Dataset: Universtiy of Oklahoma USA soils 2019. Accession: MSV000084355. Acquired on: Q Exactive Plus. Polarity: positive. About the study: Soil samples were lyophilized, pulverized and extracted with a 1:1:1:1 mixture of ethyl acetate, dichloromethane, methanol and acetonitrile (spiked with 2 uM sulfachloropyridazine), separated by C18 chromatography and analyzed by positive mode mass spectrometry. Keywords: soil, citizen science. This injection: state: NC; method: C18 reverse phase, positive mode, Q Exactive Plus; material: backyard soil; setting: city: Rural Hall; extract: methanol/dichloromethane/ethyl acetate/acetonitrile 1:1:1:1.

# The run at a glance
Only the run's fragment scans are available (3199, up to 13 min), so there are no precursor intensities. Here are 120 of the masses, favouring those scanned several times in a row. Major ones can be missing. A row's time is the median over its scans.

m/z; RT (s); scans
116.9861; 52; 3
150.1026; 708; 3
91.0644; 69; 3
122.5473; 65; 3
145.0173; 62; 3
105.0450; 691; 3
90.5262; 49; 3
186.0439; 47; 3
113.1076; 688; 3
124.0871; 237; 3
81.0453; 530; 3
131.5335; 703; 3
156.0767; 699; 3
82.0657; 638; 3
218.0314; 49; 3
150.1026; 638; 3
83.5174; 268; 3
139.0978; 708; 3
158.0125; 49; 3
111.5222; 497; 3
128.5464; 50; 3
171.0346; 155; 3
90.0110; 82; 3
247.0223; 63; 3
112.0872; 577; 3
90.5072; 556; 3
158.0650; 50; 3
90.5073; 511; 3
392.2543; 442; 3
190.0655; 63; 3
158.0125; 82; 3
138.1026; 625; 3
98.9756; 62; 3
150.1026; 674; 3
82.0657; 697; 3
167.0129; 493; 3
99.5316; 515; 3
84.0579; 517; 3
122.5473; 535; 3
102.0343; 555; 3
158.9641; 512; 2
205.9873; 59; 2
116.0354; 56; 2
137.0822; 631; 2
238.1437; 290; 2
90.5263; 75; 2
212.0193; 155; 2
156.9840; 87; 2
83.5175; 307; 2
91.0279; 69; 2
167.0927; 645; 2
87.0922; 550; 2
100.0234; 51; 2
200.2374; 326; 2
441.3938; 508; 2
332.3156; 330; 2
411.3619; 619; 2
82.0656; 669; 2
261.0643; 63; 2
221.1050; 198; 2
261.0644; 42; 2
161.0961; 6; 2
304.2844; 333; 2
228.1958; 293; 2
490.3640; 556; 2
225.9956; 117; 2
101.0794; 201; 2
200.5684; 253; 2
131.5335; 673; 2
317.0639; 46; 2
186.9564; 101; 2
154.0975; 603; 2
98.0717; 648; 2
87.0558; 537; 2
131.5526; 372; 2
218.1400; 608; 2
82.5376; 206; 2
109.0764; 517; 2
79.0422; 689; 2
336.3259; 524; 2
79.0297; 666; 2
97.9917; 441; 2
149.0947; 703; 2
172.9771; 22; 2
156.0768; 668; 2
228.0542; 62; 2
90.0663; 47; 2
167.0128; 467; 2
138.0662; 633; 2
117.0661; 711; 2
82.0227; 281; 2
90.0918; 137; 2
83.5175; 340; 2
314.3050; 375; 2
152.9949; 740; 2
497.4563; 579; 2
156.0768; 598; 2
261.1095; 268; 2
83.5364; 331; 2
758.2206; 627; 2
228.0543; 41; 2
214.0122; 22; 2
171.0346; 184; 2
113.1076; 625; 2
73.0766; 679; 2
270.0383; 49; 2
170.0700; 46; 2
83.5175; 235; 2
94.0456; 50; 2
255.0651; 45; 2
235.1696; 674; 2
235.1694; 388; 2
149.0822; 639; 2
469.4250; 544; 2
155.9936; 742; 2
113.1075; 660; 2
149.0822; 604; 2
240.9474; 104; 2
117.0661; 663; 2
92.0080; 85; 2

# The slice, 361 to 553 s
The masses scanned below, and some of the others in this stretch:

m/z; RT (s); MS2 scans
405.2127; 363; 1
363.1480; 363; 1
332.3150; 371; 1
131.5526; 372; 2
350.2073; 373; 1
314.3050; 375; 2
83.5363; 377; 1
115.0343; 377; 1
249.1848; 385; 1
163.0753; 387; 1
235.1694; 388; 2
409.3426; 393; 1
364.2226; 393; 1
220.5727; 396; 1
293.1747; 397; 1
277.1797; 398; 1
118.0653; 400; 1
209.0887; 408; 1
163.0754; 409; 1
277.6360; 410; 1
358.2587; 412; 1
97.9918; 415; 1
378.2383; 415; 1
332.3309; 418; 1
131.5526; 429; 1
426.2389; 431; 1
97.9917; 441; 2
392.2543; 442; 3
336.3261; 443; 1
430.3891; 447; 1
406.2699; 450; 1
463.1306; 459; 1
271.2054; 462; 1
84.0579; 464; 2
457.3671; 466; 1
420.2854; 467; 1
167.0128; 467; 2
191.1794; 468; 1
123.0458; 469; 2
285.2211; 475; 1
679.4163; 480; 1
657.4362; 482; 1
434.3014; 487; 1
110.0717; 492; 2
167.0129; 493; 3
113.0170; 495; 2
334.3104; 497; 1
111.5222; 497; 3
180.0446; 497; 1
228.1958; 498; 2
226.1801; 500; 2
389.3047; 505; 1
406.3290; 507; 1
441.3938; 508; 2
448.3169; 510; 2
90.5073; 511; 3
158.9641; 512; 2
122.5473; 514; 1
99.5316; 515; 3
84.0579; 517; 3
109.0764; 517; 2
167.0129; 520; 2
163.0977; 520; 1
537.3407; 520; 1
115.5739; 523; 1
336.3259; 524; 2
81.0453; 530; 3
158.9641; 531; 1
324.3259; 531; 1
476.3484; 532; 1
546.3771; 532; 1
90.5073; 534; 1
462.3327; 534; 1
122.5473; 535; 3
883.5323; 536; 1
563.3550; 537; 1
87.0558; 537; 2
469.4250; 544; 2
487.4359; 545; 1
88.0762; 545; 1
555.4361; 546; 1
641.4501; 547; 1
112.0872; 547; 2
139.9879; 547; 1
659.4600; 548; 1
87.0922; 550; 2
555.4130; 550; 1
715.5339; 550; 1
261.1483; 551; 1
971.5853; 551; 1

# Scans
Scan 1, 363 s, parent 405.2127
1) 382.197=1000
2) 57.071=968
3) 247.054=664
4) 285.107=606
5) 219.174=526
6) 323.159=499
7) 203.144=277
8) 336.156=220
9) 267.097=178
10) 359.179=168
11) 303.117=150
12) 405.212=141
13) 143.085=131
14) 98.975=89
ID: Small ions: 143.085 C11H11+, 57.071 C4H9+.

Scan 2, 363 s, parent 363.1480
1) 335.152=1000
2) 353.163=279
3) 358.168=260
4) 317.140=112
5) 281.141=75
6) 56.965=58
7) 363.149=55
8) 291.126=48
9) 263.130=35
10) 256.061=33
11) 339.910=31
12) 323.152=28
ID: Candidate ion formulas, none certain: C19H24ClN2O3+, score 0.19.

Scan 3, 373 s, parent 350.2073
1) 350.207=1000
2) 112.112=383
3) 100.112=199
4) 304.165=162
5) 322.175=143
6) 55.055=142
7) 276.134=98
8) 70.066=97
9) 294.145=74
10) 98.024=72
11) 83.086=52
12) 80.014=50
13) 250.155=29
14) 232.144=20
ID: Ion C18H28N3O4+, likely [M+H]+ of C18H27N3O4; structure open. Class: Carboxylic acids and derivatives.
Fragment ions: m/z 350.207 C18H28N3O4+ (precursor); m/z 322.175 C16H24N3O4+ (C2H4 lost); m/z 304.165 C16H22N3O3+ (C2H6O lost); m/z 294.145 C14H20N3O4+ (C4H8 lost); m/z 276.134 C14H18N3O3+ (C4H10O lost); m/z 250.155 C13H20N3O2+; m/z 232.144 C13H18N3O+; m/z 112.112 C7H14N+; m/z 100.112 C6H14N+; m/z 98.024 C4H4NO2+; m/z 83.086 C6H11+; m/z 80.014 C4H2NO+; m/z 70.066 C4H8N+; m/z 55.055 C4H7+

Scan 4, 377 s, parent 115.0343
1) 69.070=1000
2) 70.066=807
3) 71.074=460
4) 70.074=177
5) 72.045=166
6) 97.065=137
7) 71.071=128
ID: Not annotated.

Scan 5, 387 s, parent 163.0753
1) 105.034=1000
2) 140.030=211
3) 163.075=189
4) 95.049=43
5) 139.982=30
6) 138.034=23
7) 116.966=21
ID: Composition C10H11O2+; not identified further.
Fragment ions: m/z 163.075 C10H11O2+ (precursor); m/z 105.034 C7H5O+ (C3H6O lost); m/z 95.049 C6H7O+ (C4H4O lost)
Candidates, with the chance of each: 3-hydroxypropyl benzoate, O=C(OCCCO)c1ccccc1 as [M+H-H2O]+ 0.05; Benzoylacetone, CC(=O)CC(=O)c1ccccc1 as [M+H]+ 0.05; Allyl benzoate, C=CCOC(=O)c1ccccc1 as [M+H]+ 0.04; none of these 0.86

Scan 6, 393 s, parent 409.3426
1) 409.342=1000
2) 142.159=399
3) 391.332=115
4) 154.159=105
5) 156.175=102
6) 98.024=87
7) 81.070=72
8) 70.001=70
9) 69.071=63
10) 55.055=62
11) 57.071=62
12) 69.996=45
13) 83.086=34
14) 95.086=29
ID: Composition C24H45N2O3+; not identified further.
Fragment ions: m/z 409.342 C24H45N2O3+ (precursor); m/z 391.332 C24H43N2O2+ (H2O lost); m/z 156.175 C10H22N+; m/z 154.159 C10H20N+; m/z 142.159 C9H20N+; m/z 98.024 C4H4NO2+; m/z 95.086 C7H11+; m/z 83.086 C6H11+; m/z 81.070 C6H9+; m/z 69.071 C5H9+; m/z 57.071 C4H9+; m/z 55.055 C4H7+

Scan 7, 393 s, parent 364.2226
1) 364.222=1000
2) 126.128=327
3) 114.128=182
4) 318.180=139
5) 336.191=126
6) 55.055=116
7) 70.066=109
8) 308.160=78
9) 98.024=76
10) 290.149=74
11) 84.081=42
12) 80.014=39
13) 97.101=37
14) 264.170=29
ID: Ion C19H30N3O4+, likely [M+H]+ of C19H29N3O4; structure open.
Fragment ions: m/z 364.222 C19H30N3O4+ (precursor); m/z 336.191 C17H26N3O4+ (C2H4 lost); m/z 318.180 C17H24N3O3+ (C2H6O lost); m/z 308.160 C15H22N3O4+ (C4H8 lost); m/z 290.149 C15H20N3O3+ (C4H10O lost); m/z 264.170 C14H22N3O2+; m/z 126.128 C8H16N+; m/z 114.128 C7H16N+; m/z 98.024 C4H4NO2+; m/z 97.101 C7H13+; m/z 84.081 C5H10N+; m/z 80.014 C4H2NO+; m/z 70.066 C4H8N+; m/z 55.055 C4H7+

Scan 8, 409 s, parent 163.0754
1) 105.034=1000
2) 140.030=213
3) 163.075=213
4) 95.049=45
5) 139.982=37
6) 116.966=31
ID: Composition C10H11O2+; not identified further.
Fragment ions: m/z 163.075 C10H11O2+ (precursor); m/z 105.034 C7H5O+ (C3H6O lost); m/z 95.049 C6H7O+ (C4H4O lost)
Candidates, with the chance of each: 3-hydroxypropyl benzoate, O=C(OCCCO)c1ccccc1 as [M+H-H2O]+ 0.05; Benzoylacetone, CC(=O)CC(=O)c1ccccc1 as [M+H]+ 0.05; Allyl benzoate, C=CCOC(=O)c1ccccc1 as [M+H]+ 0.04; none of these 0.86

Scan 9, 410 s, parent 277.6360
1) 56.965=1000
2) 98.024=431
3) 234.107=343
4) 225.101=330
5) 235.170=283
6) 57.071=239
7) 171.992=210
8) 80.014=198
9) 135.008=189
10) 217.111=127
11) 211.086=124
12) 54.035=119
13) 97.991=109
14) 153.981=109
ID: Small ions: 57.071 C4H9+, 54.035 C3H4N+.

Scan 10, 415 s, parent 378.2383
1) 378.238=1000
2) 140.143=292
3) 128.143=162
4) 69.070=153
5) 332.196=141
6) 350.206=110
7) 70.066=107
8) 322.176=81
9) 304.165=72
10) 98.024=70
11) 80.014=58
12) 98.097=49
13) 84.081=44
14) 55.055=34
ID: Ion C20H32N3O4+, likely [M+H]+ of C20H31N3O4; structure open.
Fragment ions: m/z 378.238 C20H32N3O4+ (precursor); m/z 332.196 C18H26N3O3+ (C2H6O lost); m/z 322.176 C16H24N3O4+ (C4H8 lost); m/z 304.165 C16H22N3O3+ (C4H10O lost); m/z 140.143 C9H18N+; m/z 128.143 C8H18N+; m/z 98.097 C6H12N+; m/z 98.024 C4H4NO2+; m/z 84.081 C5H10N+; m/z 80.014 C4H2NO+; m/z 70.066 C4H8N+; m/z 69.070 C5H9+; m/z 55.055 C4H7+

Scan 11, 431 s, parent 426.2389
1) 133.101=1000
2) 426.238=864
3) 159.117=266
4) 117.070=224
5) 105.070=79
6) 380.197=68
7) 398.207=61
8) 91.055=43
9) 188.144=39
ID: Best ion formula, uncertain: C24H32N3O4+.
Fragment ions: m/z 426.238 C24H32N3O4+ (precursor); m/z 398.207 C22H28N3O4+ (C2H4 lost); m/z 380.197 C22H26N3O3+ (C2H6O lost); m/z 159.117 C12H15+; m/z 133.101 C10H13+; m/z 117.070 C9H9+; m/z 105.070 C8H9+; m/z 91.055 C7H7+

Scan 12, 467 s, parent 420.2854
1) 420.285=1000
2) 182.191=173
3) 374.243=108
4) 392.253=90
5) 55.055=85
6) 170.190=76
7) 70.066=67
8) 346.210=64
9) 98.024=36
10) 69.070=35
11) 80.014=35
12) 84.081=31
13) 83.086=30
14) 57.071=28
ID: Ion C23H38N3O4+, likely [M+H]+ of C23H37N3O4; structure open.
Fragment ions: m/z 420.285 C23H38N3O4+ (precursor); m/z 392.253 C21H34N3O4+ (C2H4 lost); m/z 374.243 C21H32N3O3+ (C2H6O lost); m/z 182.191 C12H24N+; m/z 170.190 C11H24N+; m/z 98.024 C4H4NO2+; m/z 84.081 C5H10N+; m/z 83.086 C6H11+; m/z 80.014 C4H2NO+; m/z 70.066 C4H8N+; m/z 69.070 C5H9+; m/z 57.071 C4H9+; m/z 55.055 C4H7+

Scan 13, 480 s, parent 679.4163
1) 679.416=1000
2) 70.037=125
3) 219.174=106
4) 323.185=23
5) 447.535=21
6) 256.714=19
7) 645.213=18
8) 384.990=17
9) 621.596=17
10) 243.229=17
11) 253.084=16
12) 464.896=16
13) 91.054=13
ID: Composition C39H60NaO8+; not identified further. Another ion of the same compound would help confirm this.

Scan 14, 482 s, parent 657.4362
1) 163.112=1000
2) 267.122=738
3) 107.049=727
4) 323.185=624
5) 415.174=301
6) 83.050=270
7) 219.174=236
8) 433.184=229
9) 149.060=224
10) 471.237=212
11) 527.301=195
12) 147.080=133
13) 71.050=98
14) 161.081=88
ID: [M+H]+ of C39H60O8, probably CC(C)(C)c1cc(CCC(=O)OCC(CO)(CO)COC(=O)CCc2cc(C(C)(C)C)c(O)c(C(C)(C)C)c2)cc(C(C)(C)C)c1O. Class: Benzene and substituted derivatives.
Fragment ions: m/z 527.301 C31H43O7+; m/z 471.237 C27H35O7+; m/z 433.184 C23H29O8+; m/z 415.174 C23H27O7+; m/z 323.185 C18H27O5+; m/z 267.122 C14H19O5+; m/z 219.174 C15H23O+; m/z 163.112 C11H15O+; m/z 161.081 C7H13O4+; m/z 149.060 C9H9O2+; m/z 147.080 C10H11O+; m/z 107.049 C7H7O+ hydroxybenzyl; m/z 83.050 C5H7O+; m/z 71.050 C4H7O+
Candidates for C39H60O8 [M+H]+, with the chance of each: CC(C)(C)c1cc(CCC(=O)OCC(CO)(CO)COC(=O)CCc2cc(C(C)(C)C)c(O)c(C(C)(C)C)c2)cc(C(C)(C)C)c1O 0.72; none of these 0.28

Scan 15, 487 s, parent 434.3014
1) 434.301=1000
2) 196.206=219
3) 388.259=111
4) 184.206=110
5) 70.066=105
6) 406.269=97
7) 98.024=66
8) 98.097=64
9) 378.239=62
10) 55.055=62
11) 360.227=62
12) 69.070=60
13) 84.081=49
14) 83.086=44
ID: Ion C24H40N3O4+, likely [M+H]+ of C24H39N3O4; structure open.
Fragment ions: m/z 434.301 C24H40N3O4+ (precursor); m/z 406.269 C22H36N3O4+ (C2H4 lost); m/z 388.259 C22H34N3O3+ (C2H6O lost); m/z 378.239 C20H32N3O4+ (C4H8 lost); m/z 360.227 C20H30N3O3+ (C4H10O lost); m/z 196.206 C13H26N+; m/z 184.206 C12H26N+; m/z 98.097 C6H12N+; m/z 98.024 C4H4NO2+; m/z 84.081 C5H10N+; m/z 83.086 C6H11+; m/z 70.066 C4H8N+; m/z 69.070 C5H9+; m/z 55.055 C4H7+

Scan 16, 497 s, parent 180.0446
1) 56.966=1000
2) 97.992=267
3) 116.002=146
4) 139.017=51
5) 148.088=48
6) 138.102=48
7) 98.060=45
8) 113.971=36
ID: Probably not a sample metabolite as such: calcium adduct ion, CaC6H10N3O+.

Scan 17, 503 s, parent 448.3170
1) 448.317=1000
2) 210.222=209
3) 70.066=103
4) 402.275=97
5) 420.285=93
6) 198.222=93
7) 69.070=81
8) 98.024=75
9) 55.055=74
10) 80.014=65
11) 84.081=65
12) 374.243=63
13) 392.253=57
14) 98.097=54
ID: Best ion formula, uncertain: C25H42N3O4+.
Fragment ions: m/z 448.317 C25H42N3O4+ (precursor); m/z 420.285 C23H38N3O4+ (C2H4 lost); m/z 402.275 C23H36N3O3+ (C2H6O lost); m/z 392.253 C21H34N3O4+ (C4H8 lost); m/z 374.243 C21H32N3O3+ (C4H10O lost); m/z 210.222 C14H28N+; m/z 198.222 C13H28N+; m/z 98.097 C6H12N+; m/z 98.024 C4H4NO2+; m/z 84.081 C5H10N+; m/z 80.014 C4H2NO+; m/z 70.066 C4H8N+; m/z 69.070 C5H9+; m/z 55.055 C4H7+

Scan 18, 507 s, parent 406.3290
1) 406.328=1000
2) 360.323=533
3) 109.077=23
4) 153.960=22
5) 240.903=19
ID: Best ion formula, uncertain: C23H45NNaO3+.
Fragment ions: m/z 406.328 C23H45NNaO3+ (precursor); m/z 360.323 C22H43NNaO+ (CH2O2 lost)
Candidates for C23H45NO3 [M+Na]+, with the chance of each: Serinolamide A, CCCCCCCCCCCCCC=CCCC(=O)N(C)C(CO)COC 0.28; none of these 0.72

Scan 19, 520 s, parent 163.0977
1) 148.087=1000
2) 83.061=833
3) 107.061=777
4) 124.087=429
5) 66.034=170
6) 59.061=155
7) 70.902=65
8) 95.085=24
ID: Composition C8H11N4+; not identified further.
Fragment ions: m/z 124.087 C6H10N3+ (C2HN lost); m/z 107.061 C6H7N2+ (C2H4N2 lost); m/z 83.061 C4H7N2+ (C4H4N2 lost); m/z 66.034 C4H4N+ (C4H7N3 lost); m/z 59.061 C2H7N2+

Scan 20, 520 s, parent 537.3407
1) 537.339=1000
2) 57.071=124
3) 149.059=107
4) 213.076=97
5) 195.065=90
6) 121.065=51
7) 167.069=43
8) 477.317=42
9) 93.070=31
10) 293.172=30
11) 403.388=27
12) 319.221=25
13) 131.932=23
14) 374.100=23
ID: Small ions: 93.070 C7H9+, 57.071 C4H9+.

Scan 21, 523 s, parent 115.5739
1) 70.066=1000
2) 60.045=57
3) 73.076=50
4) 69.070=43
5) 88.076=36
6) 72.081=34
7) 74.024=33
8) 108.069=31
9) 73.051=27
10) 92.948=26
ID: Not annotated.

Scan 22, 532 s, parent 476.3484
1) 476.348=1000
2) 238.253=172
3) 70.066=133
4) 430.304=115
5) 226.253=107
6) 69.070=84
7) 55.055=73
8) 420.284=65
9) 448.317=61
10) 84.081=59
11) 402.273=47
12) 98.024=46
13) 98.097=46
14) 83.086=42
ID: Best ion formula, uncertain: C27H46N3O4+.
Fragment ions: m/z 476.348 C27H46N3O4+ (precursor); m/z 448.317 C25H42N3O4+ (C2H4 lost); m/z 238.253 C16H32N+; m/z 226.253 C15H32N+; m/z 98.097 C6H12N+; m/z 98.024 C4H4NO2+; m/z 84.081 C5H10N+; m/z 83.086 C6H11+; m/z 70.066 C4H8N+; m/z 69.070 C5H9+; m/z 55.055 C4H7+

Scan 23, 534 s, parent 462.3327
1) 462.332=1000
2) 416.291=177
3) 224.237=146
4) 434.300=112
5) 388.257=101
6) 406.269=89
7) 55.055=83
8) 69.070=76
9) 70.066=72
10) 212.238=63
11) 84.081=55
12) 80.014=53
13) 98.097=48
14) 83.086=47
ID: Best ion formula, uncertain: C26H44N3O4+.
Fragment ions: m/z 462.332 C26H44N3O4+ (precursor); m/z 434.300 C24H40N3O4+ (C2H4 lost); m/z 416.291 C24H38N3O3+ (C2H6O lost); m/z 406.269 C22H36N3O4+ (C4H8 lost); m/z 224.237 C15H30N+; m/z 212.238 C14H30N+; m/z 98.097 C6H12N+; m/z 84.081 C5H10N+; m/z 83.086 C6H11+; m/z 80.014 C4H2NO+; m/z 70.066 C4H8N+; m/z 69.070 C5H9+; m/z 55.055 C4H7+

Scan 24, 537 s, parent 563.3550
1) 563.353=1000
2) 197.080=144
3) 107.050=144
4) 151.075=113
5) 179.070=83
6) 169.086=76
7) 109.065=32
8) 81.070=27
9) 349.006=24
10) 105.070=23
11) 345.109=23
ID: Candidate ion formulas, none certain: C30H52NaO8+, score 0.13; C32H51O8+, score 0.08. Small ions: 107.050 C7H7O+, 105.070 C8H9+, 81.070 C6H9+.

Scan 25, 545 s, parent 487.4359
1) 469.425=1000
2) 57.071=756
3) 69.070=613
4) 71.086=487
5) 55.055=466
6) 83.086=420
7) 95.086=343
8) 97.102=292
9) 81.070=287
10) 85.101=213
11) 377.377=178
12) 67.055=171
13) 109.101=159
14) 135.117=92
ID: A weak lead: MG 26:0;O, C29H58O5, [M+H]+.
Fragment ions: m/z 469.425 C29H57O4+ (H2O lost); m/z 377.377 C26H49O+; m/z 135.117 C10H15+; m/z 109.101 C8H13+; m/z 97.102 C7H13+; m/z 95.086 C7H11+; m/z 85.101 C6H13+; m/z 83.086 C6H11+; m/z 81.070 C6H9+; m/z 71.086 C5H11+; m/z 69.070 C5H9+; m/z 67.055 C5H7+; m/z 57.071 C4H9+; m/z 55.055 C4H7+

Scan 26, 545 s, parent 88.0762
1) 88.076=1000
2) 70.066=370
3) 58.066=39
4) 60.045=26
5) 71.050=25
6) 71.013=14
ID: Ion C4H10NO+, likely [M+H]+ of C4H9NO; structure open.
Fragment ions: m/z 88.076 C4H10NO+ (precursor); m/z 71.050 C4H7O+ (NH3 lost); m/z 70.066 C4H8N+ (H2O lost); m/z 60.045 C2H6NO+ (C2H4 lost); m/z 58.066 C3H8N+ (CH2O lost)
Candidates for C4H9NO [M+H]+, with the chance of each: 2-methylazetidin-2-ol, CC1(O)CCN1 0.06; 3-aminobut-3-en-2-ol, C=C(N)C(C)O 0.05; 1-imino-2-methylpropan-2-ol, CC(C)(O)C=N 0.03; none of these 0.86

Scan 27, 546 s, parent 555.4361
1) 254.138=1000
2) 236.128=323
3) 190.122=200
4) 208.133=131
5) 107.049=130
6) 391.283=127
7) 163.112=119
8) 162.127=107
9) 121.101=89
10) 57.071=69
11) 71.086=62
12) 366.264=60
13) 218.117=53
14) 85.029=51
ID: Best ion formula, uncertain: C31H59N2O6+.
Fragment ions: m/z 391.283 C19H39N2O6+; m/z 366.264 C21H36NO4+; m/z 254.138 C13H20NO4+; m/z 236.128 C13H18NO3+; m/z 218.117 C13H16NO2+; m/z 208.133 C12H18NO2+; m/z 190.122 C12H16NO+; m/z 163.112 C11H15O+; m/z 162.127 C11H16N+; m/z 121.101 C9H13+; m/z 107.049 C7H7O+; m/z 85.029 C4H5O2+; m/z 71.086 C5H11+; m/z 57.071 C4H9+

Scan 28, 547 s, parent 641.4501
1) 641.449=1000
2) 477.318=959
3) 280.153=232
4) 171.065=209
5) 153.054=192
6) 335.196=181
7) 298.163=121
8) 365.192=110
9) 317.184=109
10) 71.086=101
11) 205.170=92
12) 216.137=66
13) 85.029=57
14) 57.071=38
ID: Small ions: 85.029 C4H5O2+, 71.086 C5H11+.

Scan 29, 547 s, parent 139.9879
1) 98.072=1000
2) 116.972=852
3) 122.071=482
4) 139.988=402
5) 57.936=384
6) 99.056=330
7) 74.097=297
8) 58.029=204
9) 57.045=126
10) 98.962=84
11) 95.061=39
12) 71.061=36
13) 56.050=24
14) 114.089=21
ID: Unknown.

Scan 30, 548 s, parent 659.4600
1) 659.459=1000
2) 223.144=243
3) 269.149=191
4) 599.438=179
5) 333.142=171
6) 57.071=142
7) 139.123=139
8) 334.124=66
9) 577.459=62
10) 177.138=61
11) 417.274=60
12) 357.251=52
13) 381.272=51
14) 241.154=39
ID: Best ion formula, uncertain: C36H64N2NaO7+.
Fragment ions: m/z 659.459 C36H64N2NaO7+ (precursor); m/z 599.438 C34H60N2NaO5+ (C2H4O2 lost); m/z 381.272 C19H38N2NaO4+; m/z 357.251 C20H34N2NaO2+; m/z 333.142 C15H22N2NaO5+; m/z 241.154 C12H21N2O3+; m/z 223.144 C12H19N2O2+; m/z 139.123 C8H15N2+; m/z 57.071 C4H9+

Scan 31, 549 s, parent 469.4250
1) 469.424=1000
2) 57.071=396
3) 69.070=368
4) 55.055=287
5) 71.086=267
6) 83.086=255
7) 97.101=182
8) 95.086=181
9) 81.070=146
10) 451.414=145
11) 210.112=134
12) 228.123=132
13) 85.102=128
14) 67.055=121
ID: Comes out with scan 25, and the two masses fit one molecule, C29H58O5, as [M+H]+ there and [M+H-H2O]+ here. Without that clue: Probably MG 26:1, C29H56O4, as [M+H]+.
Fragment ions: m/z 469.424 C29H57O4+ (precursor); m/z 451.414 C29H55O3+ (H2O lost); m/z 97.101 C7H13+; m/z 95.086 C7H11+; m/z 85.102 C6H13+; m/z 83.086 C6H11+; m/z 81.070 C6H9+; m/z 71.086 C5H11+; m/z 69.070 C5H9+; m/z 67.055 C5H7+; m/z 57.071 C4H9+; m/z 55.055 C4H7+

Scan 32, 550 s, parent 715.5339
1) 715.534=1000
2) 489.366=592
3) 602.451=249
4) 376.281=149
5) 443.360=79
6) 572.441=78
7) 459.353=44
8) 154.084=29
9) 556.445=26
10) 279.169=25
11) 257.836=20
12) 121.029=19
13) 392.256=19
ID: Best ion formula, uncertain: C39H72N4NaO6+.
Fragment ions: m/z 715.534 C39H72N4NaO6+ (precursor); m/z 279.169 C13H24N2NaO3+; m/z 154.084 C6H13NNaO2+

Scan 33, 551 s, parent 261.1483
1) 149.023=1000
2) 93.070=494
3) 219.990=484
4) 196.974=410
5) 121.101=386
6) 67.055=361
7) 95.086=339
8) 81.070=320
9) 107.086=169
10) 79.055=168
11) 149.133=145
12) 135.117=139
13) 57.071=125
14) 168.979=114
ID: Tentatively Dibutyl phthalate, CCCCOC(=O)c1ccccc1C(=O)OCCCC or a related isomer (C16H22O4, [M+H-H2O]+). Class: Benzene and substituted derivatives.
Fragment ions: m/z 149.133 C11H17+; m/z 149.023 C8H5O3+; m/z 135.117 C10H15+; m/z 121.101 C9H13+; m/z 107.086 C8H11+; m/z 95.086 C7H11+; m/z 93.070 C7H9+; m/z 81.070 C6H9+; m/z 79.055 C6H7+; m/z 67.055 C5H7+; m/z 57.071 C4H9+
Candidates for C16H22O4 [M+H-H2O]+, with the chance of each: Dibutyl phthalate, CCCCOC(=O)c1ccccc1C(=O)OCCCC 0.36; Octyl hydrogen phthalate, CCCCCCCCOC(=O)c1ccccc1C(=O)O 0.16; MEHP, CCCCC(CC)COC(=O)c1ccccc1C(=O)O 0.07; none of these 0.41

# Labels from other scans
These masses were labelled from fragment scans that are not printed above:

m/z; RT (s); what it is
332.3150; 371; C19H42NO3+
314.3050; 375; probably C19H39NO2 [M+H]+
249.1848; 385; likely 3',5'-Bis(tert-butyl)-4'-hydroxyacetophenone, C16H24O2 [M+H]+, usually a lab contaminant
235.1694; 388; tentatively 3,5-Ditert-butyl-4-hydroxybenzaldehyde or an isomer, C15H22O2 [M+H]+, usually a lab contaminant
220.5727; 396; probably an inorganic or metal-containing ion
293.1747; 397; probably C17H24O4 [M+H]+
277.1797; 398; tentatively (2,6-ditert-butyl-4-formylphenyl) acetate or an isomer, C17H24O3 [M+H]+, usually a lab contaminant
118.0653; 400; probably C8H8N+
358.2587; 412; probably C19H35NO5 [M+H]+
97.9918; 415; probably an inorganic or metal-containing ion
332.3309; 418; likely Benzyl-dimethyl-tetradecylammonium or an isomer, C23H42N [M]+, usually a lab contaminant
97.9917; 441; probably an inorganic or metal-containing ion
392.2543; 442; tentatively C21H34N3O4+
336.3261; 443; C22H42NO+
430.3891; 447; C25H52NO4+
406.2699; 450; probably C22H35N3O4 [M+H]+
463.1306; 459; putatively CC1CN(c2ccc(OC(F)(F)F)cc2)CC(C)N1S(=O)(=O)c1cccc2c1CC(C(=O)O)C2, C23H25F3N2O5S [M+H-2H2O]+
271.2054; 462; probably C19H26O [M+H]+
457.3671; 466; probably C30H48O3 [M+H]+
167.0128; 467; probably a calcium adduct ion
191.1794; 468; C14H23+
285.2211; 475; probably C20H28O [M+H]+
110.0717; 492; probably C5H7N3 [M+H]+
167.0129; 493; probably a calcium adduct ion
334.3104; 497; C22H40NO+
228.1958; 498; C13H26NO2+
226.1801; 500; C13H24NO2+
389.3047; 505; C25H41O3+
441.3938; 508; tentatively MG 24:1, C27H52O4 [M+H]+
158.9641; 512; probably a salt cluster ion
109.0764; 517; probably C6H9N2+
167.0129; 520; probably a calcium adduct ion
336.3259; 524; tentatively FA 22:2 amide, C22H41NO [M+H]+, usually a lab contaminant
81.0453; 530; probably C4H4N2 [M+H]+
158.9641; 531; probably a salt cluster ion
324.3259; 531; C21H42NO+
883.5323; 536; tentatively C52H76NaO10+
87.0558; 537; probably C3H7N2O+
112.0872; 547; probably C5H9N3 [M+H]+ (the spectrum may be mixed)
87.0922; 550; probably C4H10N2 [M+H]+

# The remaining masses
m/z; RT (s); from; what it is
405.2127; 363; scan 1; unassigned
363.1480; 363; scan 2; unassigned
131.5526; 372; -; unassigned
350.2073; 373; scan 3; probably C18H27N3O4 [M+H]+
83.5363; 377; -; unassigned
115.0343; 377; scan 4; unassigned
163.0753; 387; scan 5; C10H11O2+
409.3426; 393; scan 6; C24H45N2O3+
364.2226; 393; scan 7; probably C19H29N3O4 [M+H]+
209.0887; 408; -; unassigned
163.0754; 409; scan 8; C10H11O2+
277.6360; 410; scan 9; unassigned
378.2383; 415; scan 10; probably C20H31N3O4 [M+H]+
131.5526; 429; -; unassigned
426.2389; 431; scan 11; tentatively C24H32N3O4+
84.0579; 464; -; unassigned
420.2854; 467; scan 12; probably C23H37N3O4 [M+H]+
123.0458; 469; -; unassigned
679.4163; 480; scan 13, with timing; probably [M+Na]+ of the molecule that gives 657.4362 (C39H60O8), usually a lab contaminant
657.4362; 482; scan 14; likely CC(C)(C)c1cc(CCC(=O)OCC(CO)(CO)COC(=O)CCc2cc(C(C)(C)C)c(O)c(C(C)(C)C)c2)cc(C(C)(C)C)c1O, C39H60O8 [M+H]+, usually a lab contaminant
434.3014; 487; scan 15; probably C24H39N3O4 [M+H]+
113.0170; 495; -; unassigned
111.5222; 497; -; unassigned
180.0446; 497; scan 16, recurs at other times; probably a calcium adduct ion (perhaps background, or a peak's tail)
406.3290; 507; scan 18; tentatively C23H45NNaO3+
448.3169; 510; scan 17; tentatively C25H42N3O4+
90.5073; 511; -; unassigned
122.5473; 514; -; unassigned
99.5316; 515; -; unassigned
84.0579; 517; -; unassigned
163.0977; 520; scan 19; C8H11N4+
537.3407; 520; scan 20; unassigned
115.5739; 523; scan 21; unassigned
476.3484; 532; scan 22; tentatively C27H46N3O4+
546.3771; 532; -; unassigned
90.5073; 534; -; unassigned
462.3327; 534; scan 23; tentatively C26H44N3O4+
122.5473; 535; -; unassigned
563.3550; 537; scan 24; unassigned
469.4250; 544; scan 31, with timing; likely MG 26:1, C29H56O4 [M+H]+, though it may just be [M+H-H2O]+ of the molecule that gives 487.4359 (tentatively MG 26:0;O)
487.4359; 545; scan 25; tentatively MG 26:0;O, C29H58O5 [M+H]+
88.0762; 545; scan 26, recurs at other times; probably C4H9NO [M+H]+ (perhaps background, or a peak's tail)
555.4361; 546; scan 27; tentatively C31H59N2O6+
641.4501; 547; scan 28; unassigned
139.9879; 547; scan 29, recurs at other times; unassigned (perhaps background, or a peak's tail)
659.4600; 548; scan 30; tentatively C36H64N2NaO7+
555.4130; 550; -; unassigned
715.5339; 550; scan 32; tentatively C39H72N4NaO6+
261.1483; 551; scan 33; tentatively Dibutyl phthalate or an isomer, C16H22O4 [M+H-H2O]+, usually a lab contaminant
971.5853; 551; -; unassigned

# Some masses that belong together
- At 482 s, 2 masses probably come from one molecule, likely CC(C)(C)c1cc(CCC(=O)OCC(CO)(CO)COC(=O)CCc2cc(C(C)(C)C)c(O)c(C(C)(C)C)c2)cc(C(C)(C)C)c1O (C39H60O8), usually a lab contaminant: 657.4362 [M+H]+ and 679.4163 [M+Na]+.